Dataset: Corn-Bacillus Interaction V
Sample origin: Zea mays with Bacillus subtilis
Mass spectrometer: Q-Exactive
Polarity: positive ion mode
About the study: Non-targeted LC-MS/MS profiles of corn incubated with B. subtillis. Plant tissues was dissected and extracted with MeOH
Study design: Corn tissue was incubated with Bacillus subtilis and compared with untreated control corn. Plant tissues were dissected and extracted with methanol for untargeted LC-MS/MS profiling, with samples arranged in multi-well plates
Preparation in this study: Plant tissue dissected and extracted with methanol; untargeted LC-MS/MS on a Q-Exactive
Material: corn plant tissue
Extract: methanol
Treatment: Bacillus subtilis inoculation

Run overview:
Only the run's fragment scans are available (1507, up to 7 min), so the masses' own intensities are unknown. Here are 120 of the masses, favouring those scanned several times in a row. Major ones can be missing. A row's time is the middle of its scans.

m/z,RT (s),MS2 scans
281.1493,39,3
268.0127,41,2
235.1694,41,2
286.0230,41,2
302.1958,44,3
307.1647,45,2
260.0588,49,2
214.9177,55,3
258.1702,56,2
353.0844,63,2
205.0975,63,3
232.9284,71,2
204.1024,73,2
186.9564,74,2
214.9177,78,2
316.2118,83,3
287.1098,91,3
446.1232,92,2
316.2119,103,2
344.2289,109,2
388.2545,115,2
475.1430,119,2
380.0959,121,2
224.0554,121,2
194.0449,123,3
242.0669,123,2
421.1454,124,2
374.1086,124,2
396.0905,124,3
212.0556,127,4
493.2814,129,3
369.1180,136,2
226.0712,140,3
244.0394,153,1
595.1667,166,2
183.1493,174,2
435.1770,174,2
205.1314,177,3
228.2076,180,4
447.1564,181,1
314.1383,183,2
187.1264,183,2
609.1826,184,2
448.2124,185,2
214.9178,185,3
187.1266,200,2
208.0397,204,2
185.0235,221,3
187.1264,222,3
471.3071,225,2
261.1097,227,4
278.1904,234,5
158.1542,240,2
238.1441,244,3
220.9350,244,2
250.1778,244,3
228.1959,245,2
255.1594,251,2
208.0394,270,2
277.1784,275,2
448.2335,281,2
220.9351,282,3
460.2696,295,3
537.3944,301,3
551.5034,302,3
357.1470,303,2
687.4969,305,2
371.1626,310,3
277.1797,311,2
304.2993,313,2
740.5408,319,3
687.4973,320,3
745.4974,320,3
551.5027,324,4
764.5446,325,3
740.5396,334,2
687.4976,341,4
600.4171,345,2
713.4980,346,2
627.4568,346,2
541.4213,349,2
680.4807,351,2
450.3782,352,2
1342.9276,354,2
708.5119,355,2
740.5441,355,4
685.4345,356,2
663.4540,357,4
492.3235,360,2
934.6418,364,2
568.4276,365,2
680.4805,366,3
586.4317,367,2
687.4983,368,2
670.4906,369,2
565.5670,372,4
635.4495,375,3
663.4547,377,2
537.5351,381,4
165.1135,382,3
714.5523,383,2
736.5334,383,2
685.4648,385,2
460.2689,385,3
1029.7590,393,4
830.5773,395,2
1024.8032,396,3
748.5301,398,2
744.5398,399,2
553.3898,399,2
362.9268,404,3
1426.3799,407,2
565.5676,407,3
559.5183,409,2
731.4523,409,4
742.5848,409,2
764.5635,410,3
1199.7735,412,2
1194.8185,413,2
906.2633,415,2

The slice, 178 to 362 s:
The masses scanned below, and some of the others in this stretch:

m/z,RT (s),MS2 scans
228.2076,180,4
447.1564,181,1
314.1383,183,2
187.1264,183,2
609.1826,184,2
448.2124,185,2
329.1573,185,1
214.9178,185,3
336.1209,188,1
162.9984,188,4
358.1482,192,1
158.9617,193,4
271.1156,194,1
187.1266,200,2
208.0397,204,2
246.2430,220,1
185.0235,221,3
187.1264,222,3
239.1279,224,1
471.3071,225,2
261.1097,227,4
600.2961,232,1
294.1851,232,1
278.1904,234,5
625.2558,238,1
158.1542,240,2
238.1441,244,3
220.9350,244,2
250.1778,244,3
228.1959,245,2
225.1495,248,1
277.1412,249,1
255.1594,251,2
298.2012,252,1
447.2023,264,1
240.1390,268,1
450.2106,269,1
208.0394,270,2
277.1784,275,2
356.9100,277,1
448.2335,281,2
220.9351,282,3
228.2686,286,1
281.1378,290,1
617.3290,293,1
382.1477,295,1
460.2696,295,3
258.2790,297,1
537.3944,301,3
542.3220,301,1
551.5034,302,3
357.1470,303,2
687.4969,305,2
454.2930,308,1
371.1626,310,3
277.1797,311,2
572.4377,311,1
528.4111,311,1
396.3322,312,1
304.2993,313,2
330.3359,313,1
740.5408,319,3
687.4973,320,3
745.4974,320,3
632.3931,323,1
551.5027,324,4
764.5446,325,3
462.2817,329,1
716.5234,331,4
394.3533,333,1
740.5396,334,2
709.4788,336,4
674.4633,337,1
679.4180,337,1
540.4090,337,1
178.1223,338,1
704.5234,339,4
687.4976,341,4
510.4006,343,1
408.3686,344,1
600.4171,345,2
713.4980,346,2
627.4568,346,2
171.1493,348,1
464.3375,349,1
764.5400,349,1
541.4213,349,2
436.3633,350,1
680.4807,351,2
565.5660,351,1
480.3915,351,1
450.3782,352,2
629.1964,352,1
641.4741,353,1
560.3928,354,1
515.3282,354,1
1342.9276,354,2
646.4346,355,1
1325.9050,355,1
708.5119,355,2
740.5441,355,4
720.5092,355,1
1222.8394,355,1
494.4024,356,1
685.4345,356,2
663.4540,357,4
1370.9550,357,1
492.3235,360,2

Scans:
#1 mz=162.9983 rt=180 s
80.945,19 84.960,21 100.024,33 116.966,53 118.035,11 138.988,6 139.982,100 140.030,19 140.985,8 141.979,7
Likely inorganic or metal-containing ion. (p = 0.80)

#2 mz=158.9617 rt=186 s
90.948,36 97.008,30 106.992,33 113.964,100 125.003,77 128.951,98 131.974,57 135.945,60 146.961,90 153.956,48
Likely salt cluster ion. (p = 0.80)

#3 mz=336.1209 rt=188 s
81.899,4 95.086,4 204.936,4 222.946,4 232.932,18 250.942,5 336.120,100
Composition C18H19NNaO4+; not identified further. Another ion of the same compound would help confirm this.

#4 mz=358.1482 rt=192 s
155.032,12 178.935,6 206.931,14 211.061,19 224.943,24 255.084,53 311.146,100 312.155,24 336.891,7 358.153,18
Tentative formulas, best first: C14H25NNaO8+, score 0.12. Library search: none.

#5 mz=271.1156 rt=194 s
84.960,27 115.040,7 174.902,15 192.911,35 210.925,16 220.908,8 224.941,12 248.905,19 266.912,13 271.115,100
Likely inorganic or metal-containing ion. (p = 0.80)

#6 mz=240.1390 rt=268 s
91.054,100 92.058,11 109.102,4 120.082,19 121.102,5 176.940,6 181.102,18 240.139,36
Composition C16H18NO+; not identified further. (p = 1.00). Likely class: Benzene and substituted derivatives.
Assigned peaks: 91.054 = C7H7+ loss of C9H11NO; 109.102 = C8H13+ loss of C8H5NO; 121.102 = C9H13+ loss of C7H5NO; 181.102 = C14H13+ loss of C2H5NO; 240.139 = precursor

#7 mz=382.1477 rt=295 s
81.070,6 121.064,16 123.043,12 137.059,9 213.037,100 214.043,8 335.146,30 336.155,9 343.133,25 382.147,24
Ion formula probably C16H25NNaO8+. (p = 0.64).
Assigned peaks: 81.070 = C6H9+; 121.064 = C8H9O+; 137.059 = C8H9O2+; 213.037 = C7H10NaO6+ loss of C9H15NO2; 382.147 = precursor

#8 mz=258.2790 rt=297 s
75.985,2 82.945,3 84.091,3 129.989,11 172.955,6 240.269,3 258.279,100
Ion formula probably C16H36NO+.

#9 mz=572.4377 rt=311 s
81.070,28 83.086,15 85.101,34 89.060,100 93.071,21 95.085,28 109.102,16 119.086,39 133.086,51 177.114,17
Ion C28H62NO10+, likely [M+NH4]+ of C28H58O10; structure open. (p = 0.92).
Assigned peaks: 81.070 = C6H9+; 83.086 = C6H11+; 85.101 = C6H13+; 89.060 = C4H9O2+; 93.071 = C7H9+; 95.085 = C7H11+; 109.102 = C8H13+; 119.086 = C9H11+; 133.086 = C6H13O3+; 177.114 = C11H15NO+•
Ranked candidates for C28H58O10 [M+NH4]+: CCCCCCCCCCOCCOCCOCCOCCOCCOCCOCCOCCOCCO 46%; CC(C)CCCCCCCOCCOCCOCCOCCOCCOCCOCCOCCOCCO 5%; something else 49%

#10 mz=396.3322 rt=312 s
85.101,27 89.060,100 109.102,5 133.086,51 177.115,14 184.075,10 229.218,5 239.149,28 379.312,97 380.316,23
Ion C20H46NO6+, likely [M+NH4]+ of C20H42O6; structure open. (p = 0.97).
Assigned peaks: 85.101 = C6H13+; 89.060 = C4H9O2+; 109.102 = C8H13+; 133.086 = C6H13O3+; 239.149 = C10H23O6+ loss of C10H23N
Ranked candidates for C20H42O6 [M+NH4]+: 2-[2-[2-[2-(2-decoxyethoxy)ethoxy]ethoxy]ethoxy]ethanol, CCCCCCCCCCOCCOCCOCCOCCOCCO 45%; CCCCCCC(C)CCOCCOCCOCCOCCOCCO 7%; CCC(C)CCCCCCOCCOCCOCCOCCOCCO 6%; CC(C)CCCC(C)CCOCCOCCOCCOCCOCCO 5%; CC(C)CCCCCCCOCCOCCOCCOCCOCCO 3%; something else 34%

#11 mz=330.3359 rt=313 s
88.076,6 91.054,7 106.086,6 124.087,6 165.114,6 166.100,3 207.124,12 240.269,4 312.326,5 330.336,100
Composition C20H44NO2+; not identified further. This scan alone may not settle the call.

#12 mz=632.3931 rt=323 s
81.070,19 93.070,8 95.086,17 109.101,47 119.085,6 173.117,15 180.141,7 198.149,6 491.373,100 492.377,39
Composition C32H59NO9P+; not identified further. (p = 0.96).
Assigned peaks: 81.070 = C6H9+; 93.070 = C7H9+; 95.086 = C7H11+; 109.101 = C8H13+; 119.085 = C9H11+; 173.117 = C9H17O3+; 198.149 = C11H20NO2+; 491.373 = C30H51O5+ loss of C2H8NO4P

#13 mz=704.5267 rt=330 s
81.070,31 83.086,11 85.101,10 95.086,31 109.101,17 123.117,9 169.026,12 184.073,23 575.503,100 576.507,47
Composition C38H75NO8P+; not identified further. (p = 1.00). Likely class: Glycerophospholipids.
Assigned peaks: 81.070 = C6H9+; 83.086 = C6H11+; 85.101 = C6H13+; 95.086 = C7H11+; 109.101 = C8H13+; 123.117 = C9H15+; 169.026 = C4H10O5P+; 184.073 = C5H15NO4P+; 575.503 = C37H67O4+

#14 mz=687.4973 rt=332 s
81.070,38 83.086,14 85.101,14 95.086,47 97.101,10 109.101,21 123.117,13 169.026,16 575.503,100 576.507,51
Ion C38H72O8P+, likely [M+H]+ of C38H71O8P; structure open. (p = 0.97).
Assigned peaks: 81.070 = C6H9+; 83.086 = C6H11+; 85.101 = C6H13+; 95.086 = C7H11+; 97.101 = C7H13+; 109.101 = C8H13+; 123.117 = C9H15+; 169.026 = C4H10O5P+; 575.503 = C37H67O4+ loss of CH5O4P

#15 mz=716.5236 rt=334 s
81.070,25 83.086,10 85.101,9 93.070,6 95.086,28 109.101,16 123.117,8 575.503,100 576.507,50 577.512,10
Fragments are those of a phosphatidylethanolamine. Mass fits PE 34:2, C39H74NO8P, as [M+H]+.
Assigned peaks: 81.070 = C6H9+; 83.086 = C6H11+; 85.101 = C6H13+; 93.070 = C7H9+; 95.086 = C7H11+; 109.101 = C8H13+; 123.117 = C9H15+; 575.503 = C37H67O4+ loss of C2H8NO4P

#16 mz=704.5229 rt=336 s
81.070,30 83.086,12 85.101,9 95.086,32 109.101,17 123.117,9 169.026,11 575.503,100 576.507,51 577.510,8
Composition C38H75NO8P+; not identified further. (p = 0.97).
Assigned peaks: 81.070 = C6H9+; 83.086 = C6H11+; 85.101 = C6H13+; 95.086 = C7H11+; 109.101 = C8H13+; 123.117 = C9H15+; 169.026 = C4H10O5P+; 575.503 = C37H67O4+

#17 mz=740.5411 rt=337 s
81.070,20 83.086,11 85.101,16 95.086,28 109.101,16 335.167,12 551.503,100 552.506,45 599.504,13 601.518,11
Level 3: PG 32:0 | C38H75O10P | [M+NH4]+.
Assigned peaks: 81.070 = C6H9+; 83.086 = C6H11+; 85.101 = C6H13+; 95.086 = C7H11+; 109.101 = C8H13+; 551.503 = C35H67O4+

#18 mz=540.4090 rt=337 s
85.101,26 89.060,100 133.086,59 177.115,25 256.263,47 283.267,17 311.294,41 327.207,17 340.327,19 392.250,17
Composition C27H58NO9+; not identified further. This scan alone may not settle the call. (p = 0.94).
Assigned peaks: 85.101 = C6H13+; 89.060 = C4H9O2+; 133.086 = C6H13O3+; 177.115 = C11H15NO+•; 256.263 = C16H34NO+

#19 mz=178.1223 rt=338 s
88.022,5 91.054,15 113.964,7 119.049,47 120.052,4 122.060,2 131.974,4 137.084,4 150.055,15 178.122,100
Composition C11H16NO+; not identified further. (p = 0.96).
Assigned peaks: 91.054 = C7H7+ loss of C4H9NO; 119.049 = C8H7O+ loss of C3H9N; 122.060 = C7H8NO+ loss of C4H8; 178.122 = precursor

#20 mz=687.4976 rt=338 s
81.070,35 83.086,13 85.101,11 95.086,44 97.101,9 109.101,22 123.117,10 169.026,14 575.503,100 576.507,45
Ion C38H72O8P+, likely [M+H]+ of C38H71O8P; structure open. (p = 0.97).
Assigned peaks: 81.070 = C6H9+; 83.086 = C6H11+; 85.101 = C6H13+; 95.086 = C7H11+; 97.101 = C7H13+; 109.101 = C8H13+; 123.117 = C9H15+; 169.026 = C4H10O5P+; 575.503 = C37H67O4+ loss of CH5O4P

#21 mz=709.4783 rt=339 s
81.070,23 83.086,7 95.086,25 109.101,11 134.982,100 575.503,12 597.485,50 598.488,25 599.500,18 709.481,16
Ion C38H71NaO8P+, likely [M+Na]+ of C38H71O8P; structure open. (p = 0.95).
Assigned peaks: 81.070 = C6H9+; 83.086 = C6H11+; 95.086 = C7H11+; 109.101 = C8H13+; 134.982 = CH5NaO4P+; 599.500 = C37H68NaO4+ loss of CH3O4P; 709.481 = precursor

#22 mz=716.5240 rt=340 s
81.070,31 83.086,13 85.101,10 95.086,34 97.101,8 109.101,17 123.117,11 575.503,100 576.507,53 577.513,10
PE 34:2, C39H74NO8P, [M+H]+; phosphatidylethanolamine by its class-specific fragments.
Assigned peaks: 81.070 = C6H9+; 83.086 = C6H11+; 85.101 = C6H13+; 95.086 = C7H11+; 97.101 = C7H13+; 109.101 = C8H13+; 123.117 = C9H15+; 575.503 = C37H67O4+ loss of C2H8NO4P

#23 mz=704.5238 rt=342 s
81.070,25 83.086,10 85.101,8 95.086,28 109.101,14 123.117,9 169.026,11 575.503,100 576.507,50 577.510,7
Composition C38H75NO8P+; not identified further. (p = 0.97). Likely class: Glycerophospholipids.
Assigned peaks: 81.070 = C6H9+; 83.086 = C6H11+; 85.101 = C6H13+; 95.086 = C7H11+; 109.101 = C8H13+; 123.117 = C9H15+; 169.026 = C4H10O5P+; 575.503 = C37H67O4+

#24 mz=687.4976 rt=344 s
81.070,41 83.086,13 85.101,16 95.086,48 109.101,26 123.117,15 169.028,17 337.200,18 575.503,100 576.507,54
Ion C38H72O8P+, likely [M+H]+ of C38H71O8P; structure open. (p = 0.96). Likely class: Glycerophospholipids.
Assigned peaks: 81.070 = C6H9+; 83.086 = C6H11+; 85.101 = C6H13+; 95.086 = C7H11+; 109.101 = C8H13+; 123.117 = C9H15+; 337.200 = C19H29O5+; 575.503 = C37H67O4+ loss of CH5O4P

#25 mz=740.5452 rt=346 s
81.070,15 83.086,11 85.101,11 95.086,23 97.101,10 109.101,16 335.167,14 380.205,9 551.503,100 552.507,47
Lipid: PG 32:0 (C38H75O10P, [M+NH4]+).
Assigned peaks: 81.070 = C6H9+; 83.086 = C6H11+; 85.101 = C6H13+; 95.086 = C7H11+; 97.101 = C7H13+; 109.101 = C8H13+; 551.503 = C35H67O4+

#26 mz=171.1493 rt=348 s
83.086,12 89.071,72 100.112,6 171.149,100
Ion C9H19N2O+, likely [M+H]+ of C9H18N2O; structure open. (p = 0.93).
Assigned peaks: 83.086 = C6H11+ loss of C3H8N2O; 89.071 = C3H9N2O+ loss of C6H10; 100.112 = C6H14N+ loss of C3H5NO; 171.149 = precursor
Ranked candidates for C9H18N2O [M+H]+: 2-amino-N-cyclohexylpropanamide, CC(N)C(=O)NC1CCCCC1 8%; 2-(methylamino)-N-(1-methylcyclopentyl)acetamide, CNCC(=O)NC1(C)CCCC1 4%; 1-Cyclohexyl-3-ethylurea, CCNC(=O)NC1CCCCC1 4%; something else 84%

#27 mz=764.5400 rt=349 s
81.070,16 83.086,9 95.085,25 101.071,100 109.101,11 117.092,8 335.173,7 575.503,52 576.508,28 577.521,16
Formula only (level 4): ion C40H79NO10P+; adduct uncertain.
Assigned peaks: 81.070 = C6H9+; 83.086 = C6H11+; 95.085 = C7H11+; 109.101 = C8H13+; 575.503 = C37H67O4+; 576.508 = C33H71NO4P+ loss of C7H8O6; 577.521 = C37H69O4+ loss of C3H10NO6P

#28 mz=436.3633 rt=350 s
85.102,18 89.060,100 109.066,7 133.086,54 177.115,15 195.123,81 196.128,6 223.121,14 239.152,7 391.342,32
Ion C23H50NO6+, likely [M+NH4]+ of C23H46O6; structure open. (p = 0.80). Likely class: Carboxylic acids and derivatives.
Assigned peaks: 109.066 = C7H9O+; 195.123 = C8H19O5+; 391.342 = C22H47O5+ loss of CH3NO
Ranked candidates for C23H46O6 [M+NH4]+: CCCCCCCCCCCCCCOCCOCCOCCOCCOC=O (in silico) 14%; something else 86%

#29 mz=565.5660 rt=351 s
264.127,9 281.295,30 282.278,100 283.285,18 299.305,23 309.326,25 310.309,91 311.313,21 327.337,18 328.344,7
Likely N-[2-(hexadecanoylamino)ethyl]octadecanamide, CCCCCCCCCCCCCCCCCC(=O)NCCNC(=O)CCCCCCCCCCCCCCC or a close isomer (C36H72N2O2, [M+H]+). (p = 0.73).
Assigned peaks: 281.295 = C18H37N2+; 282.278 = C18H36NO+; 299.305 = C18H39N2O+; 309.326 = C20H41N2+; 310.309 = C20H40NO+; 327.337 = C20H43N2O+

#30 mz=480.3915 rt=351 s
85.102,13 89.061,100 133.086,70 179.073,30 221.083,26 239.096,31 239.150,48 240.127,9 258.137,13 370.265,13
By mass alone: 89.061 C4H9O2+, 85.102 C6H13+. Tentative formulas, best first: C25H54NO7+, score 0.22. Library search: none.

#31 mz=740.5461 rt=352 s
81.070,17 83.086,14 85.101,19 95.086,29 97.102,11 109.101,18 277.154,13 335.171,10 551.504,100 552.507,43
Fragments are those of a phosphatidylglycerol (or its isomer BMP). Mass fits PG 32:0, C38H75O10P, as [M+NH4]+.
Assigned peaks: 81.070 = C6H9+; 83.086 = C6H11+; 85.101 = C6H13+; 95.086 = C7H11+; 97.102 = C7H13+; 109.101 = C8H13+; 551.504 = C35H67O4+

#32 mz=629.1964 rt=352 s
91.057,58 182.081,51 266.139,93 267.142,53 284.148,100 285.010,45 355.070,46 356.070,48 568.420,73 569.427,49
No formula scored well. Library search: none.

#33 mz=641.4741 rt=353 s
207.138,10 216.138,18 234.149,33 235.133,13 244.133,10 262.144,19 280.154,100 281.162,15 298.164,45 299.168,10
Ion formula probably C35H65N2O8+. (p = 0.67).
Assigned peaks: 207.138 = C13H19O2+; 216.138 = C14H18NO+; 234.149 = C14H20NO2+; 235.133 = C14H19O3+; 244.133 = C15H18NO2+; 262.144 = C15H20NO3+; 280.154 = C15H22NO4+; 281.162 = C15H23NO4+•; 298.164 = C15H24NO5+

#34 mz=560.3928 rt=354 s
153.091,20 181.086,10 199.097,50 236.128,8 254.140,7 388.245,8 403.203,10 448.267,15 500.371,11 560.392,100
Ion C31H55NNaO6+, likely [M+Na]+ of C31H55NO6; structure open. This scan alone may not settle the call. (p = 0.77).
Assigned peaks: 153.091 = C9H13O2+; 181.086 = C10H13O3+; 199.097 = C10H15O4+; 236.128 = C13H18NO3+; 388.245 = C21H35NNaO4+ loss of C10H20O2; 448.267 = C23H39NNaO6+ loss of C8H16; 500.371 = C29H51NNaO4+ loss of C2H4O2; 560.392 = precursor

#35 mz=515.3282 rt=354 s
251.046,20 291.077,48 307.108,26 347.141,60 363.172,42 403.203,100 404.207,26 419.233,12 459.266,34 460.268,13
Ion C31H48O4P+, likely [M+H]+ of C31H47O4P; structure open. (p = 0.79).
Assigned peaks: 251.046 = C12H12O4P+; 291.077 = C15H16O4P+; 307.108 = C16H20O4P+; 347.141 = C19H24O4P+ loss of C12H24; 363.172 = C20H28O4P+ loss of C11H20; 403.203 = C23H32O4P+ loss of C8H16; 419.233 = C24H36O4P+ loss of C7H12; 459.266 = C27H40O4P+ loss of C4H8
Ranked candidates for C31H47O4P [M+H]+: C=C(C)OP(=O)(Oc1ccc(C(C)(C)C)cc1C(C)(C)C)Oc1ccc(C(C)(C)C)cc1C(C)(C)C (in silico) 15%; CC=COP(=O)(Oc1ccc(C(C)(C)C)cc1C(C)(C)C)Oc1ccc(C(C)(C)C)cc1C(C)(C)C (in silico) 3%; something else 82%

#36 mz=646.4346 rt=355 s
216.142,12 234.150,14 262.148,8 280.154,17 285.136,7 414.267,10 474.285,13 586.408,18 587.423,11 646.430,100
No formula scored well. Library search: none.

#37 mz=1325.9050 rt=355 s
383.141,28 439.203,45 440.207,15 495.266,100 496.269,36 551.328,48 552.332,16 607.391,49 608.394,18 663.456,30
Likely Tris(2,4-di-tert-butylphenyl)phosphate, CC(C)(C)c1ccc(OP(=O)(Oc2ccc(C(C)(C)C)cc2C(C)(C)C)Oc2ccc(C(C)(C)C)cc2C(C)(C)C)c(C(C)(C)C)c1 (C42H63O4P, [2M+H]+). Another ion of the same compound would help confirm this. (p = 0.75)

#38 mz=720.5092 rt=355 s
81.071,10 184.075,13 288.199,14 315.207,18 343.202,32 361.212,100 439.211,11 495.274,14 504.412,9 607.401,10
By mass alone: 81.071 C6H9+. No formula scored well. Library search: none.

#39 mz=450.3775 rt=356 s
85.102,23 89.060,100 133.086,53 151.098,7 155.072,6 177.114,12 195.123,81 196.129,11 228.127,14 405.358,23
Ion C24H52NO6+, likely [M+NH4]+ of C24H48O6; structure open. (p = 0.92).
Assigned peaks: 85.102 = C6H13+; 195.123 = C8H19O5+; 405.358 = C23H49O5+ loss of CH3NO

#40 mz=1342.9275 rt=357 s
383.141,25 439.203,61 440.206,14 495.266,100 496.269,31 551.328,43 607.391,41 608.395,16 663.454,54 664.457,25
Elutes with scan 37, and together they fit one molecule, C42H63O4P, as [2M+H]+ there and [2M+NH4]+ here. The ion is then C84H130NO8P2+.

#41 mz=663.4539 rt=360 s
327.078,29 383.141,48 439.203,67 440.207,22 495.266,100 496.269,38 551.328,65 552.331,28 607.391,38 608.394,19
Comes out with scan 37, and together they fit one molecule, C42H63O4P, as [2M+H]+ there and [M+H]+ here. Putatively Tris(2,4-di-tert-butylphenyl)phosphate (C42H63O4P, [M+H]+): CC(C)(C)c1ccc(OP(=O)(Oc2ccc(C(C)(C)C)cc2C(C)(C)C)Oc2ccc(C(C)(C)C)cc2C(C)(C)C)c(C(C)(C)C)c1.
Assigned peaks: 327.078 = C18H16O4P+; 383.141 = C22H24O4P+; 439.203 = C26H32O4P+; 495.266 = C30H40O4P+ loss of C12H24; 551.328 = C34H48O4P+ loss of C8H16; 607.391 = C38H56O4P+ loss of C4H8

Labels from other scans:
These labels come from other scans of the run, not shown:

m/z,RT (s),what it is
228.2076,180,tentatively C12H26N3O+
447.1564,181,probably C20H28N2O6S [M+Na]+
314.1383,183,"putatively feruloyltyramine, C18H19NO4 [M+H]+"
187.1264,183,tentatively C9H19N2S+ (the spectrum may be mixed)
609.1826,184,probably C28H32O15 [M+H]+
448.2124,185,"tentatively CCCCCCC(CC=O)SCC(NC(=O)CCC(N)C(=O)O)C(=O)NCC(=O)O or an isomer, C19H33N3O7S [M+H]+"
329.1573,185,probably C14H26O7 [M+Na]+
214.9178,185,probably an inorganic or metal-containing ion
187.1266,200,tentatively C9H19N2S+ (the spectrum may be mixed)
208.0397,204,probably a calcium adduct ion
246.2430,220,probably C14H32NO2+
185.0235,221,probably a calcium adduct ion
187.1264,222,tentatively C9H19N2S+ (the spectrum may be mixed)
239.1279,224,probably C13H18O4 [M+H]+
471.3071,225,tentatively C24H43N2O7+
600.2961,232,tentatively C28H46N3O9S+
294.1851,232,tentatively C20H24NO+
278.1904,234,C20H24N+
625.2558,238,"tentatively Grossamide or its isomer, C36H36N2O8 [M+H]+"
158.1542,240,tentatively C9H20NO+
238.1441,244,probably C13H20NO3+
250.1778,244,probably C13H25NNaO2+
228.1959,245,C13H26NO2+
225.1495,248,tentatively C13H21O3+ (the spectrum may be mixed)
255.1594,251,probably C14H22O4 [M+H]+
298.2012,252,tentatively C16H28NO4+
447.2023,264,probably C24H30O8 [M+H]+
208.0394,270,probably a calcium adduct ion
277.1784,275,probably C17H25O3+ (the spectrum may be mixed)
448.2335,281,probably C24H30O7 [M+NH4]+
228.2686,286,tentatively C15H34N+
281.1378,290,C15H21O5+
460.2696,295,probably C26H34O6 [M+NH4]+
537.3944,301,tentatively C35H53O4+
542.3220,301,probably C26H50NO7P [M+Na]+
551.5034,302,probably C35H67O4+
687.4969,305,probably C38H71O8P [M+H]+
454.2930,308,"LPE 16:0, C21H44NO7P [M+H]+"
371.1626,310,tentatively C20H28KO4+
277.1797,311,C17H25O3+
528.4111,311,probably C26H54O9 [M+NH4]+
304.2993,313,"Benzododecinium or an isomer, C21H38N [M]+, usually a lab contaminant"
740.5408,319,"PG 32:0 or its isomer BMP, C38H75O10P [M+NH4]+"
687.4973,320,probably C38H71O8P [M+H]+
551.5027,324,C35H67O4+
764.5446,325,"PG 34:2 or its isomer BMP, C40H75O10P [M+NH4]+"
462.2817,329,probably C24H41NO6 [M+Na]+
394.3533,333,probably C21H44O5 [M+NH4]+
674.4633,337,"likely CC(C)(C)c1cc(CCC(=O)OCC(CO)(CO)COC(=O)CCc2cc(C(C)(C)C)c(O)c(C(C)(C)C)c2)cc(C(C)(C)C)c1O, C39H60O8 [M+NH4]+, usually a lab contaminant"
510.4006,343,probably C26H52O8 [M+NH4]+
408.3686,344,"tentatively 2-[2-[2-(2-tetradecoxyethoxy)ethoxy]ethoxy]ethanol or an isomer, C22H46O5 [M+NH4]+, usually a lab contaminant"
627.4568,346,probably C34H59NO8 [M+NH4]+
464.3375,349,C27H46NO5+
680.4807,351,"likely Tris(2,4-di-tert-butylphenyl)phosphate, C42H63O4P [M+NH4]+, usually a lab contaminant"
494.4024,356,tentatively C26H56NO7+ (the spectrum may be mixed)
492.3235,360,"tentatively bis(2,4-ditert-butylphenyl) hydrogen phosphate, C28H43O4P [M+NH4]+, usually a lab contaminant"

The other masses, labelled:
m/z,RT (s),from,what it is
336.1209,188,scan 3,probably C18H19NNaO4+
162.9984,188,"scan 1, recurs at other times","probably an inorganic or metal-containing ion (perhaps background, or a peak's tail)"
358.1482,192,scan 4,unknown
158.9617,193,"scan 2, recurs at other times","probably a salt cluster ion (perhaps background, or a peak's tail)"
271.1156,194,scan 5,probably an inorganic or metal-containing ion
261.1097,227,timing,probably [M+Na]+ of the molecule that gives 239.1279 (C13H18O4)
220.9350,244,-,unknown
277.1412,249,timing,probably [M+Na]+ of the molecule that gives 255.1594 (C14H22O4)
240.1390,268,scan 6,C16H18NO+
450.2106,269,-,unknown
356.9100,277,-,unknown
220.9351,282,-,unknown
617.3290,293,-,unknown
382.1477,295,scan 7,tentatively C16H25NNaO8+
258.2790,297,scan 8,tentatively C16H36NO+
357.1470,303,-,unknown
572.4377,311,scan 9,probably C28H58O10 [M+NH4]+
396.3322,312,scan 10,probably C20H42O6 [M+NH4]+
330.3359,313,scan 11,probably C20H44NO2+
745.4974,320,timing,probably [M+Na]+ of the molecule that gives 740.5408 (PG 32:0 or its isomer BMP)
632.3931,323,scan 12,C32H59NO9P+
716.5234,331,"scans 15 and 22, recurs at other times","PE 34:2, C39H74NO8P [M+H]+ (perhaps background, or a peak's tail)"
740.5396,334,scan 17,"PG 32:0 or its isomer BMP, C38H75O10P [M+NH4]+"
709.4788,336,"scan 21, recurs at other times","probably C38H71O8P [M+Na]+ (perhaps background, or a peak's tail)"
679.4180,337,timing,"probably [M+Na]+ of the molecule that gives 674.4633 (C39H60O8), usually a lab contaminant"
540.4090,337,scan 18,probably C27H58NO9+
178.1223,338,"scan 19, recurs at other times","C11H16NO+ (perhaps background, or a peak's tail)"
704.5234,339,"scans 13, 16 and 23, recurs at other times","C38H75NO8P+ (perhaps background, or a peak's tail)"
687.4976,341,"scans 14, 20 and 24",probably C38H71O8P [M+H]+
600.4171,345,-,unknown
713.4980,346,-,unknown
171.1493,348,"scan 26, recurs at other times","probably C9H18N2O [M+H]+ (perhaps background, or a peak's tail)"
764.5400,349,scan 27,C40H79NO10P+
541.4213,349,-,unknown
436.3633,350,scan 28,probably C23H46O6 [M+NH4]+
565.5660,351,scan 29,"likely N-[2-(hexadecanoylamino)ethyl]octadecanamide or an isomer, C36H72N2O2 [M+H]+, usually a lab contaminant"
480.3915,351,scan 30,unknown
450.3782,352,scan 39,probably C24H48O6 [M+NH4]+
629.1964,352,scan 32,unknown
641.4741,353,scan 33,tentatively C35H65N2O8+
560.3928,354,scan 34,probably C31H55NO6 [M+Na]+
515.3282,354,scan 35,probably C31H47O4P [M+H]+
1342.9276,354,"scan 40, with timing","probably [2M+NH4]+ of the molecule that gives 663.4540 (putatively Tris(2,4-di-tert-butylphenyl)phosphate), usually a lab contaminant"
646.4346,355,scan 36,unknown
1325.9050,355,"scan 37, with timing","probably [2M+H]+ of the molecule that gives 663.4540 (putatively Tris(2,4-di-tert-butylphenyl)phosphate), usually a lab contaminant"
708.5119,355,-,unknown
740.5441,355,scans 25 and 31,"PG 32:0 or its isomer BMP, C38H75O10P [M+NH4]+"
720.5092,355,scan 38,unknown
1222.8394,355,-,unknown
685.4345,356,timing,"probably [M+Na]+ of the molecule that gives 663.4540 (putatively Tris(2,4-di-tert-butylphenyl)phosphate), usually a lab contaminant"
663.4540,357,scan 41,"putatively Tris(2,4-di-tert-butylphenyl)phosphate, C42H63O4P [M+H]+, usually a lab contaminant"
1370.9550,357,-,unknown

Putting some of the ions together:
- At 224 s, 2 masses probably come from one molecule, C13H18O4: 239.1279 [M+H]+ and 261.1097 [M+Na]+.
- At 251 s, 2 masses probably come from one molecule, C14H22O4: 255.1594 [M+H]+ and 277.1412 [M+Na]+.
- At 319 s, 2 masses probably come from one molecule, PG 32:0 or its isomer BMP (C38H75O10P): 740.5408 [M+NH4]+ and 745.4974 [M+Na]+.
- At 337 s, 2 masses probably come from one molecule, likely CC(C)(C)c1cc(CCC(=O)OCC(CO)(CO)COC(=O)CCc2cc(C(C)(C)C)c(O)c(C(C)(C)C)c2)cc(C(C)(C)C)c1O (C39H60O8), usually a lab contaminant: 674.4633 [M+NH4]+ and 679.4180 [M+Na]+.
- At 357 s, 4 masses probably come from one molecule, putatively Tris(2,4-di-tert-butylphenyl)phosphate (C42H63O4P), usually a lab contaminant: 663.4540 [M+H]+, 685.4345 [M+Na]+, 1325.9050 [2M+H]+ and 1342.9276 [2M+NH4]+.